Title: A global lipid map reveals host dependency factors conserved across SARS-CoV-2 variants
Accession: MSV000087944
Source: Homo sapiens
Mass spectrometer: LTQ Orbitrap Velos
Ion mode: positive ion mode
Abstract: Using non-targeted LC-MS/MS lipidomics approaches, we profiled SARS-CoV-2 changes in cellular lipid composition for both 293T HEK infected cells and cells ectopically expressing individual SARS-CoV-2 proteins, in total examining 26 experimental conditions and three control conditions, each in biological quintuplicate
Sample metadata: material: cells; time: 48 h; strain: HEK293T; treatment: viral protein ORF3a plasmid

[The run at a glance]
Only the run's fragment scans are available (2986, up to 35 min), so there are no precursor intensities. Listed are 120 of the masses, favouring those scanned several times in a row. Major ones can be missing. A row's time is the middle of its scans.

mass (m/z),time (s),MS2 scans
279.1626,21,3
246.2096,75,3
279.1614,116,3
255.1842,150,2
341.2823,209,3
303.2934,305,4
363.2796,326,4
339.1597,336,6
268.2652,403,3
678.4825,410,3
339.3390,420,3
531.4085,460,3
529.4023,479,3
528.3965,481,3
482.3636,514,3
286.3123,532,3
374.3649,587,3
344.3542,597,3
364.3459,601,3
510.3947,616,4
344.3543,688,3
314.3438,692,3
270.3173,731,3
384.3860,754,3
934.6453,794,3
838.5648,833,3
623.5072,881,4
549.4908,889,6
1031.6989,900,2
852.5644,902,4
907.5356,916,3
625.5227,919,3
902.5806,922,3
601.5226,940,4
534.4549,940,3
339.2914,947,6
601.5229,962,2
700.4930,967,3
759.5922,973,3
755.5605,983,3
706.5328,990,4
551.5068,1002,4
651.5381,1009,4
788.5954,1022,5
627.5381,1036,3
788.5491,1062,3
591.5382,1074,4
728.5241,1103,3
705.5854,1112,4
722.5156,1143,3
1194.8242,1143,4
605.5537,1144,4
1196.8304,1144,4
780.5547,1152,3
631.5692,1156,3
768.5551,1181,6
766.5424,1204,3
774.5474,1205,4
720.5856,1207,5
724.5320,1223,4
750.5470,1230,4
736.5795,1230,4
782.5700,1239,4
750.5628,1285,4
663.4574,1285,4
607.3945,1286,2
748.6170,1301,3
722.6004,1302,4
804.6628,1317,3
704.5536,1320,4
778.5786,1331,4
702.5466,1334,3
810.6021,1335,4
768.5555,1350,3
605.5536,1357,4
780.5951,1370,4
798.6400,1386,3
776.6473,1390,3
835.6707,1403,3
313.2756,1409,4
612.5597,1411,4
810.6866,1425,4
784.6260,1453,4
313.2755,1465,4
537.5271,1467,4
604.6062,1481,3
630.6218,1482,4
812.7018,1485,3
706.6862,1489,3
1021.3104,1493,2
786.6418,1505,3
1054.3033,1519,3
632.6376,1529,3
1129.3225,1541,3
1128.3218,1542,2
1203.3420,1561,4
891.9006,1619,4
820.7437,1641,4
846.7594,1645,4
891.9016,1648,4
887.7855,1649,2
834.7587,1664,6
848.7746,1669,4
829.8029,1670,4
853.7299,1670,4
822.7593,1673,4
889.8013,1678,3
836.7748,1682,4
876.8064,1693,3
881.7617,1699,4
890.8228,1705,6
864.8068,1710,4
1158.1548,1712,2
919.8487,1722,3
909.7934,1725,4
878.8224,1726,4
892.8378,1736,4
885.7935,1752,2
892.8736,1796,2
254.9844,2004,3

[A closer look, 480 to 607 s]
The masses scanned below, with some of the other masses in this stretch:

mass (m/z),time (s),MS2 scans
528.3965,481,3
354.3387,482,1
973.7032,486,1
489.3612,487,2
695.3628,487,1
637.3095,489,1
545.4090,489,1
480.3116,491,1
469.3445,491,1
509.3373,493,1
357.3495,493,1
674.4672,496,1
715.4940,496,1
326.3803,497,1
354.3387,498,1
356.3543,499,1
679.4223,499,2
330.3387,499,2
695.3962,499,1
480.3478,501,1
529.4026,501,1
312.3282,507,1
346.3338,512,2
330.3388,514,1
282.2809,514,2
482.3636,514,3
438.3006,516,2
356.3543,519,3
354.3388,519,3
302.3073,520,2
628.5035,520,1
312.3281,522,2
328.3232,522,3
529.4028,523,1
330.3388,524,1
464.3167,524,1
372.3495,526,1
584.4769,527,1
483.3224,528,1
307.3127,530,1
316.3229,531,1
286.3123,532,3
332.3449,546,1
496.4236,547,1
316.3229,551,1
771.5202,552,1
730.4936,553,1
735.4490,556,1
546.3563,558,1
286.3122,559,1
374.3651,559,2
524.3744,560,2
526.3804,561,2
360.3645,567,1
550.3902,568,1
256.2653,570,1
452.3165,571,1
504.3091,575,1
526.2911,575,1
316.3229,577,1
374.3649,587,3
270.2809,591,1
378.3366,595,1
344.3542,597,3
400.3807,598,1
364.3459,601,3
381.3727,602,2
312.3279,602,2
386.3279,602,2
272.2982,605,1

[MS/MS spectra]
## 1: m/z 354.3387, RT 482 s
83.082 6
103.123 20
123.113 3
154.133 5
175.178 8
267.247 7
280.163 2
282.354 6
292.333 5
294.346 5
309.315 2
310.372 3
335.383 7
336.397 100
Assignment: Tentative composition C22H44NO2+. Some main peaks are unassigned, so the spectrum may be mixed.

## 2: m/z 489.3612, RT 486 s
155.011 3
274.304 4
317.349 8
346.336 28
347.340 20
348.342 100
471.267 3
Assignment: Tentative composition C30H49O5+. A better scan would help confirm this. Some main peaks are unassigned, so the spectrum may be mixed.

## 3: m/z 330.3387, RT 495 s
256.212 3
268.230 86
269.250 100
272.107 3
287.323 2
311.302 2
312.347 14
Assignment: Tentative composition C20H44NO2+. Some main peaks are unassigned, so the spectrum may be mixed.

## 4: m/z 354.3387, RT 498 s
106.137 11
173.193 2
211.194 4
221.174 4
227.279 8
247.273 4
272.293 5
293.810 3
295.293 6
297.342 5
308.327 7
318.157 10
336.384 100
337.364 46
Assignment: Tentative composition C22H44NO2+. A better scan would help confirm this. Some main peaks are unassigned, so the spectrum may be mixed.

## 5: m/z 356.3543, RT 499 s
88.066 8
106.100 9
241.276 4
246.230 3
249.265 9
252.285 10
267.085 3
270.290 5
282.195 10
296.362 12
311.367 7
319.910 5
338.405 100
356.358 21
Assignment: Tentative composition C22H46NO2+. Some main peaks are unassigned, so the spectrum may be mixed.

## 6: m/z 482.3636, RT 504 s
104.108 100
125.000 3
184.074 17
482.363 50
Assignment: Likely the lipid LPC O-16:0 (C24H52NO6P, [M+H]+).
Peak assignments: 104.108 C5H14NO+; 184.074 C5H15NO4P+; 482.363 C24H53NO6P+ precursor

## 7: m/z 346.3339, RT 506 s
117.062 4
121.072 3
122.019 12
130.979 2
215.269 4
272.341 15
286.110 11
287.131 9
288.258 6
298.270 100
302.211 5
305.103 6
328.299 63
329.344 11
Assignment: Tentative composition C20H44NO3+. Some main peaks are unassigned, so the spectrum may be mixed.

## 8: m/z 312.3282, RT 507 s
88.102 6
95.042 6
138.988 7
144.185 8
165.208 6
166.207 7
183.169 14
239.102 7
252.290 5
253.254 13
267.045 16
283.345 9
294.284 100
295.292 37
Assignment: Tentative composition C20H42NO+. A better scan would help confirm this. Some main peaks are unassigned, so the spectrum may be mixed.

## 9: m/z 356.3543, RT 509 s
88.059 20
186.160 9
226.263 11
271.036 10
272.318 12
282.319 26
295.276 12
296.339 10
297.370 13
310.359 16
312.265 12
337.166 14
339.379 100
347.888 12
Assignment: Tentative composition C22H46NO2+.

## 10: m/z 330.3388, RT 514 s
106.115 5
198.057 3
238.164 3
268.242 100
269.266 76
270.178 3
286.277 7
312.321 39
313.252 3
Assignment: Tentative composition C20H44NO2+. Some main peaks are unassigned, so the spectrum may be mixed.

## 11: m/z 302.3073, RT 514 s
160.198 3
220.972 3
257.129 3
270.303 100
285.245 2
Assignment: The ion is C18H40NO2+. Some main peaks are unassigned, so the spectrum may be mixed.

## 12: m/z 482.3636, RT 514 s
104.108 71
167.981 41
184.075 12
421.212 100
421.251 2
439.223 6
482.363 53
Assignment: The ion is C24H53NO6P+. A better scan would help confirm this.

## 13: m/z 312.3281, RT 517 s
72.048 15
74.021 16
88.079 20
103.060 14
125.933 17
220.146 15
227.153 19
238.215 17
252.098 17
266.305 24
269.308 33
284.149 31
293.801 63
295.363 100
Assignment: Tentative composition C20H42NO+. A better scan would help confirm this. Some main peaks are unassigned, so the spectrum may be mixed.

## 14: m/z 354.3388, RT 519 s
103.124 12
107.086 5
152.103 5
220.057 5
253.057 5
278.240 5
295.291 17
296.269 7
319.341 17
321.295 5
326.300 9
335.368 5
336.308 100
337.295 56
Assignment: Tentative composition C22H44NO2+. A better scan would help confirm this. Some main peaks are unassigned, so the spectrum may be mixed.

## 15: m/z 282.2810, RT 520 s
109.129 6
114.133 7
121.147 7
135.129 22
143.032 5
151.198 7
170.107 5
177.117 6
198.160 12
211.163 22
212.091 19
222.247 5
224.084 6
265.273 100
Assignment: Tentative composition C18H36NO+. A better scan would help confirm this. Some main peaks are unassigned, so the spectrum may be mixed.

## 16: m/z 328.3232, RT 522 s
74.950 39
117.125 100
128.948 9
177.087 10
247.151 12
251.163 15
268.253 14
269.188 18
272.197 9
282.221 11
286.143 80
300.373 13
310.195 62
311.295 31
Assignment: Tentative composition C20H42NO2+. Some main peaks are unassigned, so the spectrum may be mixed.

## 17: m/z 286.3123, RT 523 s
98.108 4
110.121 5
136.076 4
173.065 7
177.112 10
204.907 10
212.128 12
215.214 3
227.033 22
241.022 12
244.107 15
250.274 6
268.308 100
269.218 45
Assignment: Tentative composition C18H40NO+. A better scan would help confirm this. Some main peaks are unassigned, so the spectrum may be mixed.

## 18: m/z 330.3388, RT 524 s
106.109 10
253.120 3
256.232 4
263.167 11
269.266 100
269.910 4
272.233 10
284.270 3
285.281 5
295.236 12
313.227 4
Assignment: Tentative composition C20H44NO2+. Some main peaks are unassigned, so the spectrum may be mixed.

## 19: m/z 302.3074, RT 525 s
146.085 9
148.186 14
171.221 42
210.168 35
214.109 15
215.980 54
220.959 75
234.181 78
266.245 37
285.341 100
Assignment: Tentative composition C18H40NO2+. Some main peaks are unassigned, so the spectrum may be mixed.

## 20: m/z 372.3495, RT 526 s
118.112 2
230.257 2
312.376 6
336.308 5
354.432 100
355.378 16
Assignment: The ion is C22H46NO3+. A better scan would help confirm this. Some main peaks are unassigned, so the spectrum may be mixed.

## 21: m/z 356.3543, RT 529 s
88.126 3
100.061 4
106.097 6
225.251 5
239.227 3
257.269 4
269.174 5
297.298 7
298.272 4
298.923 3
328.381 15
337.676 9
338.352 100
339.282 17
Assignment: Tentative composition C22H46NO2+. Some main peaks are unassigned, so the spectrum may be mixed.

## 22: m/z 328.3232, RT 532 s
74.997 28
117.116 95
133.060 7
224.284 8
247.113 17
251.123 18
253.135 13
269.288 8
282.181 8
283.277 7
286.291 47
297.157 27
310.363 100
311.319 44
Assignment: Tentative composition C20H42NO2+. Some main peaks are unassigned, so the spectrum may be mixed.

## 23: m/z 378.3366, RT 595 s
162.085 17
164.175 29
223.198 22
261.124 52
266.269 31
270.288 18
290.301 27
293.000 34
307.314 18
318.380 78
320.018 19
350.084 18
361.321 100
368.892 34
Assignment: Tentative composition C22H45NNaO2+. Another ion of the same compound would help confirm this. Some main peaks are unassigned, so the spectrum may be mixed.

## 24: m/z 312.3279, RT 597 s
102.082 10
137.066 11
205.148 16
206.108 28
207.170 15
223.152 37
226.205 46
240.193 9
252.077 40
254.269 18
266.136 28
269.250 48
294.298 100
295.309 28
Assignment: Tentative composition C20H42NO+. A better scan would help confirm this. Some main peaks are unassigned, so the spectrum may be mixed.

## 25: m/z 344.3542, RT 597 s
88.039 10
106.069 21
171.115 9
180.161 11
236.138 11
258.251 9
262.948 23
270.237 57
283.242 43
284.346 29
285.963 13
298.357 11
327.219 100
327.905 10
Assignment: Tentative composition C21H46NO2+. Some main peaks are unassigned, so the spectrum may be mixed.

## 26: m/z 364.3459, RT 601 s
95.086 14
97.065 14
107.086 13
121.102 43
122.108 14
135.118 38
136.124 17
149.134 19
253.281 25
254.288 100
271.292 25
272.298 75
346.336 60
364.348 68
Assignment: Neutral losses: H2O to 346.336. Fragments with one fitting formula: 149.134 C11H17+, 135.118 C10H15+, 121.102 C9H13+, 107.086 C8H11+, 97.065 C6H9O+, 95.086 C7H11+. Formula: undetermined. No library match.

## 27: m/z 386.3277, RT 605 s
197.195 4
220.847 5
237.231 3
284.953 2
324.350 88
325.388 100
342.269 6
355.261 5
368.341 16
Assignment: Tentative composition C22H44NO4+. A better scan would help confirm this. Some main peaks are unassigned, so the spectrum may be mixed.

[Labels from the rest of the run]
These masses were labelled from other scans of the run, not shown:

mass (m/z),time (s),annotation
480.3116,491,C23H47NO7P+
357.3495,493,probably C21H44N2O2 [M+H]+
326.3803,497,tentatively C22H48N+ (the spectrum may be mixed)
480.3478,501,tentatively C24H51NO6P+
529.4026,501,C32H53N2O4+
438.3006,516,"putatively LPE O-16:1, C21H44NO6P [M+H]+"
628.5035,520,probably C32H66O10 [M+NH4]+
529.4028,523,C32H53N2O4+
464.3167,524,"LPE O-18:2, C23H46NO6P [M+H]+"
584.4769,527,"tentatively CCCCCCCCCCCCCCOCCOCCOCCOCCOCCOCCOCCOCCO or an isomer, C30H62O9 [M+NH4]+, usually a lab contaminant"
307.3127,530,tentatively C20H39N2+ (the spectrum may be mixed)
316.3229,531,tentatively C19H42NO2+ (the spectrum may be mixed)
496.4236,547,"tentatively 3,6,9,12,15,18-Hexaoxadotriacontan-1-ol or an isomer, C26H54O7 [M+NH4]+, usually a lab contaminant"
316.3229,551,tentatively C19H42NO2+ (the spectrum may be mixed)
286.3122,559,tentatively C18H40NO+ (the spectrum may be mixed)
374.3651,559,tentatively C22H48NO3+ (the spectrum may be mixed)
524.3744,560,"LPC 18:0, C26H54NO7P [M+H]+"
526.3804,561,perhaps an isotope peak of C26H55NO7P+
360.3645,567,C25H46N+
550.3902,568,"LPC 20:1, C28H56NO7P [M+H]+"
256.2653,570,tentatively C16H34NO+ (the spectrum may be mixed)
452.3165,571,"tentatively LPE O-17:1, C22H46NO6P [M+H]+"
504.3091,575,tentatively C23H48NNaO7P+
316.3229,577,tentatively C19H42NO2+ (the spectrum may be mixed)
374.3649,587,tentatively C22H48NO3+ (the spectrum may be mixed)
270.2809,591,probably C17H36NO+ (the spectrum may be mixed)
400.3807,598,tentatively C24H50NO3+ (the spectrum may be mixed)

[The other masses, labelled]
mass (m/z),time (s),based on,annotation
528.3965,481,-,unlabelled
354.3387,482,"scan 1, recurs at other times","tentatively C22H44NO2+ (the spectrum may be mixed) (perhaps background, or a peak's tail)"
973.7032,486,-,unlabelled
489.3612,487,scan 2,tentatively C30H49O5+ (the spectrum may be mixed)
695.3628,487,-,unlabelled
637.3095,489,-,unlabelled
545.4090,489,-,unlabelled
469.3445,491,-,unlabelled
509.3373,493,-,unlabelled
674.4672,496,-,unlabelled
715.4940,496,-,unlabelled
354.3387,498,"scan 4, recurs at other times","tentatively C22H44NO2+ (the spectrum may be mixed) (perhaps background, or a peak's tail)"
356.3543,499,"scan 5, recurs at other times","tentatively C22H46NO2+ (the spectrum may be mixed) (perhaps background, or a peak's tail)"
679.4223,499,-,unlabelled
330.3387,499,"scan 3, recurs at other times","tentatively C20H44NO2+ (the spectrum may be mixed) (perhaps background, or a peak's tail)"
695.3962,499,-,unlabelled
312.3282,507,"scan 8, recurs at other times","tentatively C20H42NO+ (the spectrum may be mixed) (perhaps background, or a peak's tail)"
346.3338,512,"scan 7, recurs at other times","tentatively C20H44NO3+ (the spectrum may be mixed) (perhaps background, or a peak's tail)"
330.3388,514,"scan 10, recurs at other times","tentatively C20H44NO2+ (the spectrum may be mixed) (perhaps background, or a peak's tail)"
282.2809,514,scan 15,tentatively C18H36NO+ (the spectrum may be mixed)
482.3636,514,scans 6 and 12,"likely LPC O-16:0, C24H52NO6P [M+H]+"
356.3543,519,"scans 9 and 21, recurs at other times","tentatively C22H46NO2+ (perhaps background, or a peak's tail)"
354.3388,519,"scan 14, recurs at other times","tentatively C22H44NO2+ (the spectrum may be mixed) (perhaps background, or a peak's tail)"
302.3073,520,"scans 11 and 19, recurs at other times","probably C18H40NO2+ (the spectrum may be mixed) (perhaps background, or a peak's tail)"
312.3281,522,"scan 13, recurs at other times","tentatively C20H42NO+ (the spectrum may be mixed) (perhaps background, or a peak's tail)"
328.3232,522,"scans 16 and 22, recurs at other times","tentatively C20H42NO2+ (the spectrum may be mixed) (perhaps background, or a peak's tail)"
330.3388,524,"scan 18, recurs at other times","tentatively C20H44NO2+ (the spectrum may be mixed) (perhaps background, or a peak's tail)"
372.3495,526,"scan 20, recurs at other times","probably C22H46NO3+ (the spectrum may be mixed) (perhaps background, or a peak's tail)"
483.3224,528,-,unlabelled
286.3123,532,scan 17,tentatively C18H40NO+ (the spectrum may be mixed)
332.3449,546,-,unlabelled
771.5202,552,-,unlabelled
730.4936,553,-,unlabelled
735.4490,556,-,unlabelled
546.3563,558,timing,probably [M+Na]+ of the molecule that gives 524.3744 (LPC 18:0)
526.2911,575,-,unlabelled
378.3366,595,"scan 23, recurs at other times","tentatively C22H45NNaO2+ (the spectrum may be mixed) (perhaps background, or a peak's tail)"
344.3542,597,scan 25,tentatively C21H46NO2+ (the spectrum may be mixed)
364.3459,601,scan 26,unlabelled
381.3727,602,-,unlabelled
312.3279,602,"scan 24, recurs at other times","tentatively C20H42NO+ (the spectrum may be mixed) (perhaps background, or a peak's tail)"
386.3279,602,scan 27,tentatively C22H44NO4+ (the spectrum may be mixed)
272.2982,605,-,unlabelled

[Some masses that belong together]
- At 560 s, 2 masses probably come from one molecule, LPC 18:0 (C26H54NO7P): 524.3744 [M+H]+ and 546.3563 [M+Na]+.